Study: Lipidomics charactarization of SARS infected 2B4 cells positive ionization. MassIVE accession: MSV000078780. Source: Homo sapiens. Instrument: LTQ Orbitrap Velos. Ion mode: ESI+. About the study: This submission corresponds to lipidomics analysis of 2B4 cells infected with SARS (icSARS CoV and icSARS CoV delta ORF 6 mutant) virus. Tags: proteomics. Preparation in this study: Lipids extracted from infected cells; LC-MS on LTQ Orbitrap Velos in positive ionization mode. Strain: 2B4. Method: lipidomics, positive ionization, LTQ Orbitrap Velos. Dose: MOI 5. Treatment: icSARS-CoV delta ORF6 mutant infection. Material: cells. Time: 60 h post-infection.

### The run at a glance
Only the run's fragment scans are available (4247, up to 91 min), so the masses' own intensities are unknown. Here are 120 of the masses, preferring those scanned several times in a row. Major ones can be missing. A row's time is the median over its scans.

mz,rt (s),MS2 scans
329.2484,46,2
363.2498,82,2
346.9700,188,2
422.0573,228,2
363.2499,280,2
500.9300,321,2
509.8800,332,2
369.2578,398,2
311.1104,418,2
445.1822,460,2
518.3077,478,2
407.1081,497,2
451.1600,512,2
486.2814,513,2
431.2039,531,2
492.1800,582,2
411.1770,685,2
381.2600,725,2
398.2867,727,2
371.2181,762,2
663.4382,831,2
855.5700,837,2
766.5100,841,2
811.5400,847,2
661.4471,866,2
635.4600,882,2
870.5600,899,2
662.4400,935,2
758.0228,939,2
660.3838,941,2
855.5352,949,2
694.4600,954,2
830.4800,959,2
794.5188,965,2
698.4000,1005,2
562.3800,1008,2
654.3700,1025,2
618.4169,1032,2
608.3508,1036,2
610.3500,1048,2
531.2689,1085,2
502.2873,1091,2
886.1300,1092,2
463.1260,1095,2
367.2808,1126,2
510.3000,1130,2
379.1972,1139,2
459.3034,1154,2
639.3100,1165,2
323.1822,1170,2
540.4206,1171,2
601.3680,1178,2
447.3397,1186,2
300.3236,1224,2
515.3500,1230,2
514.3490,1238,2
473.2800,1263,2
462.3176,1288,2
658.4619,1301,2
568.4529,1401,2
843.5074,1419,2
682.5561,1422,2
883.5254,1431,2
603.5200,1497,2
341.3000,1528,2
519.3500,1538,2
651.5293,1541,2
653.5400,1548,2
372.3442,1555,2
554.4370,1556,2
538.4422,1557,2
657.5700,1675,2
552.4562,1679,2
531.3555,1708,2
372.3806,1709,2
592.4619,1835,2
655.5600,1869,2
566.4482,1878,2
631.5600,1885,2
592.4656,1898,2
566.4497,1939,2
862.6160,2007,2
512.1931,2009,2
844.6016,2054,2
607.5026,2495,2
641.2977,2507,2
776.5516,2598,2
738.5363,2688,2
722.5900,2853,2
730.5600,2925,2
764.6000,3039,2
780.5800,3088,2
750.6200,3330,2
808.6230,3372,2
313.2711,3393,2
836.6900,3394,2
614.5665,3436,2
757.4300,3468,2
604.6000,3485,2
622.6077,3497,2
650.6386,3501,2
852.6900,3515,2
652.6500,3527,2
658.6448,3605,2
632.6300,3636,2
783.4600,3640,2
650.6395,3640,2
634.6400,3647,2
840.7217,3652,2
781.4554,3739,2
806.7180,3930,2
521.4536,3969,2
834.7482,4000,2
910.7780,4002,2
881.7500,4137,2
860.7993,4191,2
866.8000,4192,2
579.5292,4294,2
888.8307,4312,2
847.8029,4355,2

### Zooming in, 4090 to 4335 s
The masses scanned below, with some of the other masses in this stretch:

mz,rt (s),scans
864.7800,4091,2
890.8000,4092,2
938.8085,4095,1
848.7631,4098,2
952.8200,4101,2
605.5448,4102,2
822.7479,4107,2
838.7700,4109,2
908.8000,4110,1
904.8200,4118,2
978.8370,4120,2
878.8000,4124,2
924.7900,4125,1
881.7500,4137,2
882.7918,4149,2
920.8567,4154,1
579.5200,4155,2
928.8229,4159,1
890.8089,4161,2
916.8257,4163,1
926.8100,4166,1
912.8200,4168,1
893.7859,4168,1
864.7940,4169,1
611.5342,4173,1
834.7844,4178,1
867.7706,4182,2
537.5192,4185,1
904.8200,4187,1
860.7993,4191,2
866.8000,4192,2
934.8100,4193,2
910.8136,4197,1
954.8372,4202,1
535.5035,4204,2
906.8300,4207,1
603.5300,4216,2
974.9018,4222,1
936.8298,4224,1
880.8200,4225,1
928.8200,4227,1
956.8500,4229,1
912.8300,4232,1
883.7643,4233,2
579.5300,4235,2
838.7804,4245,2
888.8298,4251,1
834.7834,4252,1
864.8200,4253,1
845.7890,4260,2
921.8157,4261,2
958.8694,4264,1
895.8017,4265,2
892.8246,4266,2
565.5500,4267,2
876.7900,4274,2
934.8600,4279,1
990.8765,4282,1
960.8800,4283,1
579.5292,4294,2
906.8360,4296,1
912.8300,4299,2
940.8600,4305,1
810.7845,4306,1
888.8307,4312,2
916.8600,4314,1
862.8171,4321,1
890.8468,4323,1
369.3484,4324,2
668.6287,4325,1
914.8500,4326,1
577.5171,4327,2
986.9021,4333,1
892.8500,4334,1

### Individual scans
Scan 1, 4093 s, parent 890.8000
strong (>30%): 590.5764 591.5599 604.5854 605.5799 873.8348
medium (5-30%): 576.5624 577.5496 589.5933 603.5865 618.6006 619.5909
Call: Ion formula probably C56H106NO6+. The selected precursor is its M+2 isotope peak.

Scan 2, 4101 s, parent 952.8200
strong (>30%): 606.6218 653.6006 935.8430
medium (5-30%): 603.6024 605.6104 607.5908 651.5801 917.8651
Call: Ion formula probably C61H110NO6+. This scan alone may not settle the call.

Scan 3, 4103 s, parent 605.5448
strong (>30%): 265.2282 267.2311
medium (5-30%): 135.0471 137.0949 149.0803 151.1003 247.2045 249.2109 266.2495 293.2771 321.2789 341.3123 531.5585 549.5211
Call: The ion is C39H73O4+. This scan alone may not settle the call.

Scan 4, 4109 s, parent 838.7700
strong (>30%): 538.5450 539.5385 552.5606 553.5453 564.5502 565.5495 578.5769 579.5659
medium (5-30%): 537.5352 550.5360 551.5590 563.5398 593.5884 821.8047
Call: Ion formula probably C52H102NO6+. The selected precursor is its M+2 isotope peak.

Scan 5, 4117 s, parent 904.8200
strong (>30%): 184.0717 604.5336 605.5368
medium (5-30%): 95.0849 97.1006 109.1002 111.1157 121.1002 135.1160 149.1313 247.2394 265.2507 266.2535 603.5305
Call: Low-mass fragments fit 149.1313 C11H17+, 135.1160 C10H15+, 121.1002 C9H13+, 111.1157 C8H15+, 109.1002 C8H13+, 97.1006 C7H13+, 95.0849 C7H11+.

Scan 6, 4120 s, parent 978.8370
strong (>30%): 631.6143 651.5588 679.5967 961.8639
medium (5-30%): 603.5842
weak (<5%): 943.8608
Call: The ion is C63H112NO6+. This scan alone may not settle the call.

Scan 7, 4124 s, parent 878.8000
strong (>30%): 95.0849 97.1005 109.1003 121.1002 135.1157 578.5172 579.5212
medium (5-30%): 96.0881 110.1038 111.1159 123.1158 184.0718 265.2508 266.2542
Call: Ion formula probably C55H106NO6+.

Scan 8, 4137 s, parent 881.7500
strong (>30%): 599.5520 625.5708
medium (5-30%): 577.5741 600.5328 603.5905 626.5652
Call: The ion is C55H102NaO6+. This scan alone may not settle the call.

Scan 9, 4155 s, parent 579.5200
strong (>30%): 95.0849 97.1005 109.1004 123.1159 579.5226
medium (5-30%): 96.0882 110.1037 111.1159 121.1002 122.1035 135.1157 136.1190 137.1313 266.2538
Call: Formula candidates: C39H67N2O+ 0.09. Low-mass fragments fit 137.1313 C10H17+, 135.1157 C10H15+, 123.1159 C9H15+, 121.1002 C9H13+, 111.1159 C8H15+, 109.1004 C8H13+, 97.1005 C7H13+, 95.0849 C7H11+.

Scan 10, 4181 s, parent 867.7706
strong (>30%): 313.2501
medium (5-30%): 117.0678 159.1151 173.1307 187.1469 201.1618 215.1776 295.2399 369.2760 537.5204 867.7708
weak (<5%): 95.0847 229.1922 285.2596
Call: Ion formula probably C57H103O5+. This scan alone may not settle the call.
Annotated peaks: m/z 95.0847 C7H11+; m/z 159.1151 C12H15+; m/z 173.1307 C13H17+; m/z 187.1469 C14H19+; m/z 201.1618 C15H21+; m/z 215.1776 C16H23+; m/z 295.2399 C22H31+; m/z 313.2501 C22H33O+; m/z 369.2760 C25H37O2+; m/z 537.5204 C35H69O3+; m/z 867.7708 C57H103O5+ precursor

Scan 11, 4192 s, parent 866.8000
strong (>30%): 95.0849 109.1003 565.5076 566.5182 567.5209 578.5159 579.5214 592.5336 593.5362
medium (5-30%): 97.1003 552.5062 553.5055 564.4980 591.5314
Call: Low-mass fragments fit 109.1003 C8H13+, 97.1003 C7H13+, 95.0849 C7H11+.

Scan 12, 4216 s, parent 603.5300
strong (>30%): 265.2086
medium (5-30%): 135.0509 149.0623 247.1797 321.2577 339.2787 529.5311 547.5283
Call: Ion formula probably C39H71O4+. This scan alone may not settle the call.

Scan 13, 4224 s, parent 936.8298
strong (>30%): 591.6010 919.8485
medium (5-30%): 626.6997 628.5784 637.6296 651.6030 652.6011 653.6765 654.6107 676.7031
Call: Ion formula probably C61H110NO5+.
Annotated peaks: m/z 591.6010 C40H79O2+; m/z 651.6030 C45H79O2+; m/z 653.6765 C43H89O3+

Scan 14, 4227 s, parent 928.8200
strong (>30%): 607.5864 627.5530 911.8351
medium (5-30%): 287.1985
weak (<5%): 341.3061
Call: Ion formula probably C59H110NO6+. This scan alone may not settle the call.
Annotated peaks: m/z 287.1985 C19H27O2+; m/z 627.5530 C38H75O6+

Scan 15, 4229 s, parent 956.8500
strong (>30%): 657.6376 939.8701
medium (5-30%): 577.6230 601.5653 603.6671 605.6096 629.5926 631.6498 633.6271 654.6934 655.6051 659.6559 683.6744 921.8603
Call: Ion formula probably C61H112NO6+. The selected precursor is its M+2 isotope peak.

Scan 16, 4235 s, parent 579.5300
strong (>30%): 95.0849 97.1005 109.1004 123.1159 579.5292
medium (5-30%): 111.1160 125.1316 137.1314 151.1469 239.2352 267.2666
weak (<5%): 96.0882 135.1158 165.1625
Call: Ion formula probably C37H71O4+.
Annotated peaks: m/z 95.0849 C7H11+; m/z 97.1005 C7H13+; m/z 109.1004 C8H13+; m/z 111.1160 C8H15+; m/z 123.1159 C9H15+; m/z 125.1316 C9H17+; m/z 135.1158 C10H15+; m/z 137.1314 C10H17+; m/z 151.1469 C11H19+; m/z 165.1625 C12H21+; m/z 239.2352 C16H31O+; m/z 267.2666 C18H35O+; m/z 579.5292 C37H71O4+ precursor

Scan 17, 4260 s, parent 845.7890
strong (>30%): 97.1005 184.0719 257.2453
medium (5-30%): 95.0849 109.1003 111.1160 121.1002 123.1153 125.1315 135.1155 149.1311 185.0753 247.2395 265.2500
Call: Low-mass fragments fit 149.1311 C11H17+, 135.1155 C10H15+, 125.1315 C9H17+, 123.1153 C9H15+, 121.1002 C9H13+, 111.1160 C8H15+, 109.1003 C8H13+, 97.1005 C7H13+, 95.0849 C7H11+.

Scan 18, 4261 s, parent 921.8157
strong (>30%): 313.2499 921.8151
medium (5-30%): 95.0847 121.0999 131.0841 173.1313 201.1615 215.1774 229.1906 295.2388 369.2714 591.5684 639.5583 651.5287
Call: Low-mass fragments fit 173.1313 C13H17+, 131.0841 C10H11+, 121.0999 C9H13+, 95.0847 C7H11+.

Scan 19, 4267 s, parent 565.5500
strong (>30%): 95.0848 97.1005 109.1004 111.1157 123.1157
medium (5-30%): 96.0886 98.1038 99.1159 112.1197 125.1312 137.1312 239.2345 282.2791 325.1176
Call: Formula candidates: C37H73O3+ 0.79. Top candidate: [M+H]+ of C37H72O3. Assuming C37H73O3+: peaks explained: 239.2345 C16H31O+, 137.1312 C10H17+, 125.1312 C9H17+, 123.1157 C9H15+, 111.1157 C8H15+, 109.1004 C8H13+, 99.1159 C7H15+, 97.1005 C7H13+, 95.0848 C7H11+.

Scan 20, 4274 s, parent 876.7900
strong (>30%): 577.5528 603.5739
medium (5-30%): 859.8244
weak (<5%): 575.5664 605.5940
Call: Ion formula probably C55H106NO6+.
Annotated peaks: m/z 577.5528 C38H73O3+

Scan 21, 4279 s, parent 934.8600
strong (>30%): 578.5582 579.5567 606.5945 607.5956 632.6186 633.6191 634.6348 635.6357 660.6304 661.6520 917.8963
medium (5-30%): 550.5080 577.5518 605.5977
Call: Ion formula probably C59H114NO6+. The selected precursor is its M+2 isotope peak.

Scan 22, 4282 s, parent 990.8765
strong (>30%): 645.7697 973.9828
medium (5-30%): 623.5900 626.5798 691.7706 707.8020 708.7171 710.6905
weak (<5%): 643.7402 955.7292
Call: Ion formula probably C65H116NO5+. Another ion of the same compound would help confirm this.

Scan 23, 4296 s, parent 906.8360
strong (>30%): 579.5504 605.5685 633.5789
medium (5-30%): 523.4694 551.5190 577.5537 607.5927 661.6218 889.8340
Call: Ion formula probably C57H112NO6+. This scan alone may not settle the call.
Annotated peaks: m/z 523.4694 C33H63O4+; m/z 577.5537 C38H73O3+; m/z 633.5789 C41H77O4+

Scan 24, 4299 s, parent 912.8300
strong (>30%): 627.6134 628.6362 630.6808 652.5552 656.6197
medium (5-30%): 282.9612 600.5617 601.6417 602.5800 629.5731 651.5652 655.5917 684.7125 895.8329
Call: Ion formula probably C59H110NO5+.

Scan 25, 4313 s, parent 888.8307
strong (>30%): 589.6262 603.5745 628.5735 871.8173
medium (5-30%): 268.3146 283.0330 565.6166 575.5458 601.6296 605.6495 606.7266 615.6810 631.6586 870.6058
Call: Ion formula probably C57H110NO5+.

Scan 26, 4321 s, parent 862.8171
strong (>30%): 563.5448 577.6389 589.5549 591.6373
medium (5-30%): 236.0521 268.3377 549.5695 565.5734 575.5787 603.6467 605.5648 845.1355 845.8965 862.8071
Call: Ion formula probably C55H108NO5+.

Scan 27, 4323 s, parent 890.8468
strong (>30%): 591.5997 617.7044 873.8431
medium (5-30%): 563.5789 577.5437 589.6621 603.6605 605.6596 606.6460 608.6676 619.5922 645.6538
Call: Ion formula probably C57H112NO5+. This scan alone may not settle the call.

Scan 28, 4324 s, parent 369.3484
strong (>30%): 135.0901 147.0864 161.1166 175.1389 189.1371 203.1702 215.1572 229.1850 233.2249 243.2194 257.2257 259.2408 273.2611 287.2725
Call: Ion formula probably C27H45+. Some main peaks are unassigned, so the spectrum may be mixed.

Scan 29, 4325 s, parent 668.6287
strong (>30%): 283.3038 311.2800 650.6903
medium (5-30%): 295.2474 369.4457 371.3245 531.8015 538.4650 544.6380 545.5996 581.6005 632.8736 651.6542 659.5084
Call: Ion formula probably C45H82NO2+. This scan alone may not settle the call. Some main peaks are unassigned, so the spectrum may be mixed.

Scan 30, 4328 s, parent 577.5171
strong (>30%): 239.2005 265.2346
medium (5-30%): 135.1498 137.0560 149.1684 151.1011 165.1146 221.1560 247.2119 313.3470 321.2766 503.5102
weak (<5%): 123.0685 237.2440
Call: The ion is C37H69O4+. This scan alone may not settle the call.

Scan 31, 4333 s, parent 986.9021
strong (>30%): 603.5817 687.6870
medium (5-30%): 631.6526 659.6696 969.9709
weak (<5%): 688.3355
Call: Ion formula probably C63H120NO6+. This scan alone may not settle the call.

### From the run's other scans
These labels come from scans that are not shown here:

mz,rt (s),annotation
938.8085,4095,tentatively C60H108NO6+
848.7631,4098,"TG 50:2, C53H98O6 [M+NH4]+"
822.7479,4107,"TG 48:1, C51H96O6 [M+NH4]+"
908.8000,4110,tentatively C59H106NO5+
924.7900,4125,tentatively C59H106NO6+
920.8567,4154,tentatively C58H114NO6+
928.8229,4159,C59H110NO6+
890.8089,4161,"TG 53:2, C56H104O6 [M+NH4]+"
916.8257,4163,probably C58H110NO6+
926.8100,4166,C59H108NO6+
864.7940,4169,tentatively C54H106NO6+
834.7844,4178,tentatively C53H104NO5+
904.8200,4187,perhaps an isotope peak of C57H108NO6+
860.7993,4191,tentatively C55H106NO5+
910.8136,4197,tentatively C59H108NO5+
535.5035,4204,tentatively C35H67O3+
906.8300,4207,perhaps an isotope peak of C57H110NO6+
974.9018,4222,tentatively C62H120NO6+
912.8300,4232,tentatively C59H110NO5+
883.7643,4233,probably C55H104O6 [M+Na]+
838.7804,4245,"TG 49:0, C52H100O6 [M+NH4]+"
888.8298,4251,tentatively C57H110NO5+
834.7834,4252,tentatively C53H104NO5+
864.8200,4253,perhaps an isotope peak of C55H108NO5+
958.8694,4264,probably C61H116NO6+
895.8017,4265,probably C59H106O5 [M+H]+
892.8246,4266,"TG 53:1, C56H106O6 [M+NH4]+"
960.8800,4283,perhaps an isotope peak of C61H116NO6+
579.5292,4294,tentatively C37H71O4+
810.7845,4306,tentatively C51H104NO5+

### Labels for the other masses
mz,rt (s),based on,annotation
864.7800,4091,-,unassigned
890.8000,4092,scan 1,perhaps an isotope peak of C56H106NO6+
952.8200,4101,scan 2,tentatively C61H110NO6+
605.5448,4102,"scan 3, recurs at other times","probably C39H73O4+ (perhaps background, or a peak's tail)"
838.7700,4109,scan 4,perhaps an isotope peak of C52H102NO6+
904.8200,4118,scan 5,unassigned
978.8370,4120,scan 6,probably C63H112NO6+
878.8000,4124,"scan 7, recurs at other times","perhaps an isotope peak of C55H106NO6+ (perhaps background, or a peak's tail)"
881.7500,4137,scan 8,probably C55H102NaO6+
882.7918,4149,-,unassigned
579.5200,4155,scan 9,unassigned
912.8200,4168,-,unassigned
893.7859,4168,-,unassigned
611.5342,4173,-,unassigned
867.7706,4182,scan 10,tentatively C57H103O5+
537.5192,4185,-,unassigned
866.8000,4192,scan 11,unassigned
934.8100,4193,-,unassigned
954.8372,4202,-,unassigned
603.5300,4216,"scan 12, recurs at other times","tentatively C39H71O4+ (perhaps background, or a peak's tail)"
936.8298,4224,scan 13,tentatively C61H110NO5+
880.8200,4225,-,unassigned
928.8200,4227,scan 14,tentatively C59H110NO6+
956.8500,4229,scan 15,perhaps an isotope peak of C61H112NO6+
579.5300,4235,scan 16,tentatively C37H71O4+
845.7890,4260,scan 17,unassigned
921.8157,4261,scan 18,unassigned
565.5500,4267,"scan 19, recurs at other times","unassigned (perhaps background, or a peak's tail)"
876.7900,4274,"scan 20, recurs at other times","tentatively C55H106NO6+ (perhaps background, or a peak's tail)"
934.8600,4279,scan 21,perhaps an isotope peak of C59H114NO6+
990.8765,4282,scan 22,tentatively C65H116NO5+
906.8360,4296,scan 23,tentatively C57H112NO6+
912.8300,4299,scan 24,tentatively C59H110NO5+
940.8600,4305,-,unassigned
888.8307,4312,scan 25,tentatively C57H110NO5+
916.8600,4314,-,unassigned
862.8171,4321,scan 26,tentatively C55H108NO5+
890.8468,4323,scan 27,tentatively C57H112NO5+
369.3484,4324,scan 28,tentatively C27H45+ (the spectrum may be mixed)
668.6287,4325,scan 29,tentatively C45H82NO2+ (the spectrum may be mixed)
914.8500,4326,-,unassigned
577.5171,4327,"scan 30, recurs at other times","probably C37H69O4+ (perhaps background, or a peak's tail)"
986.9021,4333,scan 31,tentatively C63H120NO6+
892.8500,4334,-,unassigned